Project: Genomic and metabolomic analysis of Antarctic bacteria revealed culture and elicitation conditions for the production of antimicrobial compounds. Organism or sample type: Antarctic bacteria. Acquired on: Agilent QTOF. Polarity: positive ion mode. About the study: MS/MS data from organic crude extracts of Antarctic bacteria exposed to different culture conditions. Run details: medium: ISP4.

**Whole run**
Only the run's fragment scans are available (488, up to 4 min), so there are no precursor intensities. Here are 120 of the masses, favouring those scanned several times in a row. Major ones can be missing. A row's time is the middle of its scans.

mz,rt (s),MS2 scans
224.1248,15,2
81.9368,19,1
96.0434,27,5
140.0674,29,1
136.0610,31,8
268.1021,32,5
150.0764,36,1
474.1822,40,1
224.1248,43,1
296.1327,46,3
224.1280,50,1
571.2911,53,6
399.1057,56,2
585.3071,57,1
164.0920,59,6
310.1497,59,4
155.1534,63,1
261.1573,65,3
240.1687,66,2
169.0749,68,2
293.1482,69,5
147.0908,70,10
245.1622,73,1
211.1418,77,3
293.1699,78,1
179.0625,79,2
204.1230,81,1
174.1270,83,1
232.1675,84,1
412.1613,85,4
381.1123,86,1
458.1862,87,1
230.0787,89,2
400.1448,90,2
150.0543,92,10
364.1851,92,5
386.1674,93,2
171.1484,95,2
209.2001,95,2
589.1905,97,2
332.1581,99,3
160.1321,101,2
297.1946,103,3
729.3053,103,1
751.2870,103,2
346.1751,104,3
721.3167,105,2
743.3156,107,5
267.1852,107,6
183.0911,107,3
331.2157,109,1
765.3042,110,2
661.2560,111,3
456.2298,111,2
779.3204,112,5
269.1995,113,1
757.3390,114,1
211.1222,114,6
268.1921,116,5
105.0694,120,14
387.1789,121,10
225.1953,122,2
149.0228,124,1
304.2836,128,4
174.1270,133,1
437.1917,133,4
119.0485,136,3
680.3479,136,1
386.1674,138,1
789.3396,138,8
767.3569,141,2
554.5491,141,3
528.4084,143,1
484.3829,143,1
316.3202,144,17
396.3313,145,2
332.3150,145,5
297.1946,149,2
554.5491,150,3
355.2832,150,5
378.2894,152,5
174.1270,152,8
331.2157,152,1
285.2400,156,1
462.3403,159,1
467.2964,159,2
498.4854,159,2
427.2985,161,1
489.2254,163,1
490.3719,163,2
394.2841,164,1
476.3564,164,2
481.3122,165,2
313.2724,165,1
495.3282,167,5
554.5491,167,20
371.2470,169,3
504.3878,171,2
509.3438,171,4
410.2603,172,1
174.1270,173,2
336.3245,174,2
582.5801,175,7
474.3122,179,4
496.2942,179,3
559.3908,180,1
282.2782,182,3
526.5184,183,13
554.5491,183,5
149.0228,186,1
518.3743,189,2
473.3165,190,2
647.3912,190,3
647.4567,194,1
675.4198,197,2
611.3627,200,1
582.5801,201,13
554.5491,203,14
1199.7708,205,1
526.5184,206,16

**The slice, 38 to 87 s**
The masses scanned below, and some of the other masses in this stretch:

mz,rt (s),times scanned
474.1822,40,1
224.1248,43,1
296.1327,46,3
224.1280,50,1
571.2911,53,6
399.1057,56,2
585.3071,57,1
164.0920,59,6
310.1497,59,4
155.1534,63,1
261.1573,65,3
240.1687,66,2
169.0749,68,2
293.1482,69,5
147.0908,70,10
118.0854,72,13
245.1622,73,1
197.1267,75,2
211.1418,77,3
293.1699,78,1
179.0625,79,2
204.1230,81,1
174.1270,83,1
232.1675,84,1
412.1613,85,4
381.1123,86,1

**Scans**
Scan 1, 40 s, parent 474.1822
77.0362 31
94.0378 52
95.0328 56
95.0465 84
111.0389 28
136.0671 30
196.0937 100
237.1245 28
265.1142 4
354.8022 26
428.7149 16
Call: Formula candidates: C21H29N3NaO8+ 0.10.

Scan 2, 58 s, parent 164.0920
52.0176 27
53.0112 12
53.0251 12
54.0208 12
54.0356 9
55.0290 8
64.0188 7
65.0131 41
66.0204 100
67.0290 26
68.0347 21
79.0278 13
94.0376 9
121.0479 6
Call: [M+H]+ of C7H9N5, probably 6-dimethylaminopurine, CN(C)c1ncnc2nc[nH]c12.
Peak formulas, by exact mass:
- 52.0176: C3H2N+
- 55.0290: C2H3N2+
- 64.0188: C4H2N+
- 65.0131: C3HN2+
- 67.0290: C3H3N2+
- 79.0278: C4H3N2+
Ranked candidates for C7H9N5 [M+H]+:
- 6-dimethylaminopurine, CN(C)c1ncnc2nc[nH]c12, p=87%
- not listed, p=13%

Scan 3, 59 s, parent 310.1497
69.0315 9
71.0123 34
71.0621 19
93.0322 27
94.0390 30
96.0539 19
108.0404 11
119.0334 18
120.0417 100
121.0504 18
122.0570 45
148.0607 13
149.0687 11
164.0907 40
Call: Tentatively COC1C(CO)OC(n2cnc3c(N(C)C)ncnc32)C1O or a related isomer (C13H19N5O4, [M+H]+). Class: Purine nucleosides.
Peak formulas, by exact mass:
- 71.0123: C3H3O2+
- 93.0322: C6H5O+
- 94.0390: C4H4N3+
- 96.0539: C4H6N3+
- 164.0907: C6H14NO4+
Ranked candidates for C13H19N5O4 [M+H]+:
- COC1C(CO)OC(n2cnc3c(N(C)C)ncnc32)C1O, p=14%
- COC1C(O)C(CO)OC1n1cnc2c(N(C)C)ncnc21, p=5%
- COCC1OC(n2cnc3c(N(C)C)ncnc32)C(O)C1O (in silico), p=5%
- not listed, p=76%

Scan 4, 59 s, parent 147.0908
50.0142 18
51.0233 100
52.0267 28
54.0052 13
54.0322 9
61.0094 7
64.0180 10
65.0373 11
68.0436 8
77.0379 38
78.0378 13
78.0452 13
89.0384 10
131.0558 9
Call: [M+H]+ of C9H10N2, probably Dimethylbenzimidazole, Cc1cc2nc[nH]c2cc1C.
Peak formulas, by exact mass:
- 51.0233: C4H3+
- 54.0322: C3H4N+
- 64.0180: C4H2N+
- 65.0373: C5H5+
- 77.0379: C6H5+ phenyl
- 89.0384: C7H5+
Ranked candidates for C9H10N2 [M+H]+:
- Dimethylbenzimidazole, Cc1cc2nc[nH]c2cc1C, p=71%
- not listed, p=29%

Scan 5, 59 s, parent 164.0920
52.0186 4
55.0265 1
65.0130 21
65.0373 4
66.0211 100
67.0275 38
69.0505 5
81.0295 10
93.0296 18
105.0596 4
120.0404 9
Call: Tentatively 6-dimethylaminopurine, CN(C)c1ncnc2nc[nH]c12 (C7H9N5, [M+H]+). Class: Imidazopyrimidines.
Peak formulas, by exact mass:
- 52.0186: C3H2N+
- 65.0130: C3HN2+
- 67.0275: C3H3N2+
Ranked candidates for C7H9N5 [M+H]+:
- 6-dimethylaminopurine, CN(C)c1ncnc2nc[nH]c12, p=70%
- not listed, p=30%

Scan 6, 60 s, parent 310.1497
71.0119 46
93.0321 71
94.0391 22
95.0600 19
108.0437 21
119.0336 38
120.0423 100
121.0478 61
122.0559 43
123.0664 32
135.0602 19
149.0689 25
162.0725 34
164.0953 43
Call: Tentatively COC1C(CO)OC(n2cnc3c(N(C)C)ncnc32)C1O or a related isomer (C13H19N5O4, [M+H]+).
Peak formulas, by exact mass:
- 71.0119: C3H3O2+
- 94.0391: C4H4N3+
- 95.0600: C5H7N2+
- 108.0437: C6H6NO+
Ranked candidates for C13H19N5O4 [M+H]+:
- COC1C(CO)OC(n2cnc3c(N(C)C)ncnc32)C1O, p=14%
- COC1C(O)C(CO)OC1n1cnc2c(N(C)C)ncnc21, p=5%
- COCC1OC(n2cnc3c(N(C)C)ncnc32)C(O)C1O (in silico), p=5%
- not listed, p=76%

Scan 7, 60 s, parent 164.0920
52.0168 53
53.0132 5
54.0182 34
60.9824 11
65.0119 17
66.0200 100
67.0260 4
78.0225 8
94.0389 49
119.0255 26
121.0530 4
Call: [M+H]+ of C7H9N5, probably 6-dimethylaminopurine, CN(C)c1ncnc2nc[nH]c12. A better scan would help confirm this.
Peak formulas, by exact mass:
- 52.0168: C3H2N+
- 53.0132: C2HN2+
- 65.0119: C3HN2+
- 94.0389: C4H4N3+
Ranked candidates for C7H9N5 [M+H]+:
- 6-dimethylaminopurine, CN(C)c1ncnc2nc[nH]c12, p=72%
- N,N-dimethylpurin-4-amine, CN(C)C12N=CN=CC1=NC=N2, p=4%
- not listed, p=24%

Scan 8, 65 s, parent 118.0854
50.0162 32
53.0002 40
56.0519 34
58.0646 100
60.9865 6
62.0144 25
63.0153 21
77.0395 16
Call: The ion is C5H12NO2+. A better scan would help confirm this.

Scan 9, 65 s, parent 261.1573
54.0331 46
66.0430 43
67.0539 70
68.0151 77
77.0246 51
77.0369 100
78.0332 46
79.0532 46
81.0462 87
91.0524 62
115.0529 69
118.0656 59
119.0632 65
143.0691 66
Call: Low-mass fragments fit 54.0331 C3H4N+.

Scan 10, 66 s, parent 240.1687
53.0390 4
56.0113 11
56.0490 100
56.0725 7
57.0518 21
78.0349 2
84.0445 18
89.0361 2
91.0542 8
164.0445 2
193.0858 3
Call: Ion formula probably C12H22N3O2+. A better scan would help confirm this.
Peak formulas, by exact mass:
- 56.0113: C2H2NO+
- 56.0490: C3H6N+
- 84.0445: C4H6NO+
- 91.0542: C7H7+

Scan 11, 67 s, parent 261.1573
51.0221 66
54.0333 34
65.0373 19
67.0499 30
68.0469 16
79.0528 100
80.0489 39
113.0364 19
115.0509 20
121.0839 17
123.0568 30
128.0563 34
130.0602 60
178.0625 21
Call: Low-mass fragments fit 54.0333 C3H4N+.

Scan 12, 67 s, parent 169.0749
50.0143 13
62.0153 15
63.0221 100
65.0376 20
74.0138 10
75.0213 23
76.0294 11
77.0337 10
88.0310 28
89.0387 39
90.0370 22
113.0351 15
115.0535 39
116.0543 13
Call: Tentatively Norharman, c1ccc2c(c1)[nH]c1cnccc12 (C11H8N2, [M+H]+).
Peak formulas, by exact mass:
- 63.0221: C5H3+
- 65.0376: C5H5+
- 89.0387: C7H5+
- 115.0535: C9H7+
Ranked candidates for C11H8N2 [M+H]+:
- Norharman, c1ccc2c(c1)[nH]c1cnccc12, p=52%
- C1=Cc2c[nH]c3cccc(c23)C=N1, p=4%
- not listed, p=44%

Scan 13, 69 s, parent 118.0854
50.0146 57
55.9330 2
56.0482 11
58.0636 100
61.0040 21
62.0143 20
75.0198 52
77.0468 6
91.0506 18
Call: Ion formula probably C5H12NO2+.
Peak formulas, by exact mass:
- 56.0482: C3H6N+
- 58.0636: C3H8N+

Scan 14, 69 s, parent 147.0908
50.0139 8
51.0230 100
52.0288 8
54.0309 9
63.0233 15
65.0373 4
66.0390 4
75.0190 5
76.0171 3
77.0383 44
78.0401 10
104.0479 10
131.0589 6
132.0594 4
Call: [M+H]+ of C9H10N2, probably Dimethylbenzimidazole, Cc1cc2nc[nH]c2cc1C.
Peak formulas, by exact mass:
- 51.0230: C4H3+
- 63.0233: C5H3+
- 77.0383: C6H5+ phenyl
- 104.0479: C7H6N+
- 131.0589: C8H7N2+
Ranked candidates for C9H10N2 [M+H]+:
- Dimethylbenzimidazole, Cc1cc2nc[nH]c2cc1C, p=72%
- not listed, p=28%

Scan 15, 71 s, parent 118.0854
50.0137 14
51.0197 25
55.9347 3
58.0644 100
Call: Ion formula probably C5H12NO2+.
Peak formulas, by exact mass:
- 58.0644: C3H8N+

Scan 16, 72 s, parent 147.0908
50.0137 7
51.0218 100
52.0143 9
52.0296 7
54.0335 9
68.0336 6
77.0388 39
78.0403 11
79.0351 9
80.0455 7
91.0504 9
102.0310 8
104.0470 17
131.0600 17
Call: C9H11N2+; most likely C9H10N2 as [M+H]+. No structure assigned. A better scan would help confirm this.
Peak formulas, by exact mass:
- 51.0218: C4H3+
- 54.0335: C3H4N+
- 77.0388: C6H5+
- 131.0600: C8H7N2+
Ranked candidates for C9H10N2 [M+H]+:
- Dimethylbenzimidazole, Cc1cc2nc[nH]c2cc1C, p=26%
- 4,5-dimethyl-1H-benzimidazole, Cc1ccc2[nH]cnc2c1C, p=5%
- 2,6-dimethyl-1H-benzimidazole, Cc1ccc2nc(C)[nH]c2c1, p=4%
- not listed, p=65%

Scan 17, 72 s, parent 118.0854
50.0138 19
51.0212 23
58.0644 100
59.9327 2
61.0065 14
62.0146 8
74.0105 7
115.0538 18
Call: Ion formula probably C5H12NO2+. Class: Carboxylic acids and derivatives.
Peak formulas, by exact mass:
- 51.0212: C4H3+
- 58.0644: C3H8N+

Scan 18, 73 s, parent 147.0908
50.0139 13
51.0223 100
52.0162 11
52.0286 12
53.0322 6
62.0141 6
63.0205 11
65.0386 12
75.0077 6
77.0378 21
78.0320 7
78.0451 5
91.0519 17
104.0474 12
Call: [M+H]+ of C9H10N2, probably Dimethylbenzimidazole, Cc1cc2nc[nH]c2cc1C.
Peak formulas, by exact mass:
- 51.0223: C4H3+
- 65.0386: C5H5+
- 77.0378: C6H5+ phenyl
- 78.0320: C5H4N+
Ranked candidates for C9H10N2 [M+H]+:
- Dimethylbenzimidazole, Cc1cc2nc[nH]c2cc1C, p=71%
- not listed, p=29%

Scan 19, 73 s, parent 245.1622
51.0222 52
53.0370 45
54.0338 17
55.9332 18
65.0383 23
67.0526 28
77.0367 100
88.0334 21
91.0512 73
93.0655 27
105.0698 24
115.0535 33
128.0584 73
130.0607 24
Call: Low-mass fragments fit 105.0698 C8H9+, 54.0338 C3H4N+.

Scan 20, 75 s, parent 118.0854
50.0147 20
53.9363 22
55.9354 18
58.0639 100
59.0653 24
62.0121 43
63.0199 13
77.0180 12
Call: Ion formula probably C5H12NO2+.

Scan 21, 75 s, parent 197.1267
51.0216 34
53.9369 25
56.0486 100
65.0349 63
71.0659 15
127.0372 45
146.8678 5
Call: Ion formula probably C10H17N2O2+. A better scan would help confirm this.
Peak formulas, by exact mass:
- 51.0216: C4H3+
- 56.0486: C3H6N+

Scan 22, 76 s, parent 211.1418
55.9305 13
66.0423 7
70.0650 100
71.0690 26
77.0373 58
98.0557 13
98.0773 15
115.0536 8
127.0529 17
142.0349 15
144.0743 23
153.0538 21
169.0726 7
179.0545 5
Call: C11H19N2O2+; most likely C11H18N2O2 as [M+H]+. No structure assigned. A better scan would help confirm this.
Peak formulas, by exact mass:
- 70.0650: C4H8N+
- 77.0373: C6H5+
- 115.0536: C9H7+
Ranked candidates for C11H18N2O2 [M+H]+:
- Cyclo(proline-leucine), CC(C)CC1NC(=O)C2CCCN2C1=O, p=47%
- not listed, p=53%

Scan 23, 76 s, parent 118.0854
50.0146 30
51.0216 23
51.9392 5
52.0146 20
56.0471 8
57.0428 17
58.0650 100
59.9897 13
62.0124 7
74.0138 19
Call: Ion formula probably C5H12NO2+. A better scan would help confirm this.
Peak formulas, by exact mass:
- 51.0216: C4H3+
- 58.0650: C3H8N+

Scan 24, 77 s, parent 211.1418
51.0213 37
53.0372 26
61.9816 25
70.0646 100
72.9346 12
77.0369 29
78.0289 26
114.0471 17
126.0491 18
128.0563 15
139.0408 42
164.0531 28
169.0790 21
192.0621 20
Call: C11H19N2O2+; most likely C11H18N2O2 as [M+H]+. No structure assigned. A better scan would help confirm this.
Peak formulas, by exact mass:
- 51.0213: C4H3+
- 53.0372: C4H5+
- 70.0646: C4H8N+
- 77.0369: C6H5+

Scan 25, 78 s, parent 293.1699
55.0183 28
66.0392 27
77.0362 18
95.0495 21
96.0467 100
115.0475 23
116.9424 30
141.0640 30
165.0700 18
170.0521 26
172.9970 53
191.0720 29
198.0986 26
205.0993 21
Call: Low-mass fragments fit 55.0183 C3H3O+.

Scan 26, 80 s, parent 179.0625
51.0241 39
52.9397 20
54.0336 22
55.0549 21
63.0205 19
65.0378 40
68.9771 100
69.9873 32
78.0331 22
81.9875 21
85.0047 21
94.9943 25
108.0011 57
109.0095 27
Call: Ion formula probably C9H11N2S+.
Peak formulas, by exact mass:
- 51.0241: C4H3+
- 54.0336: C3H4N+
- 55.0549: C4H7+
- 65.0378: C5H5+
- 78.0331: C5H4N+
- 94.9943: C5H3S+
- 109.0095: C6H5S+

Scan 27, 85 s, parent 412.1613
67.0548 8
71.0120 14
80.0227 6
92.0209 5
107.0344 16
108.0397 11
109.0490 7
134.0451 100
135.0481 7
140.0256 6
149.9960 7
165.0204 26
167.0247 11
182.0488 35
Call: Low-mass fragments fit 80.0227 C3H2N3+, 71.0120 C3H3O2+, 67.0548 C5H7+.

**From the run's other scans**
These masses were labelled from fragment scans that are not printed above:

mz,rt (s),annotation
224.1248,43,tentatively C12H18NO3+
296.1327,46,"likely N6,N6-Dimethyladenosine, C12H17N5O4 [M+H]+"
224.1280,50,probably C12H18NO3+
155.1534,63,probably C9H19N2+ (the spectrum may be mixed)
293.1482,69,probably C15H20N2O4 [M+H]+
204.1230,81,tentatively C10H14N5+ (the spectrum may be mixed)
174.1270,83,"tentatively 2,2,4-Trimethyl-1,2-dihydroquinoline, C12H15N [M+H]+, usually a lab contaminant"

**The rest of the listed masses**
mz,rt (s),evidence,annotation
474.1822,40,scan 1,no label
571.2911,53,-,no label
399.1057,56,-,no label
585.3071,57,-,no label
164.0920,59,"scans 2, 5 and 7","likely 6-dimethylaminopurine, C7H9N5 [M+H]+"
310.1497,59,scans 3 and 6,"tentatively COC1C(CO)OC(n2cnc3c(N(C)C)ncnc32)C1O or an isomer, C13H19N5O4 [M+H]+"
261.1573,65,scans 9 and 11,no label
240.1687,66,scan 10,tentatively C12H22N3O2+
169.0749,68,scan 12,"tentatively Norharman, C11H8N2 [M+H]+"
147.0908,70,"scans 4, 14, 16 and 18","likely Dimethylbenzimidazole, C9H10N2 [M+H]+"
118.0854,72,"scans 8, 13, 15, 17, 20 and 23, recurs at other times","probably C5H12NO2+ (perhaps background, or a peak's tail)"
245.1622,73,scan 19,no label
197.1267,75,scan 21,tentatively C10H17N2O2+
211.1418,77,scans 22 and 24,probably C11H18N2O2 [M+H]+
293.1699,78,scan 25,no label
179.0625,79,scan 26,tentatively C9H11N2S+
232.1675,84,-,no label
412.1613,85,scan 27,no label
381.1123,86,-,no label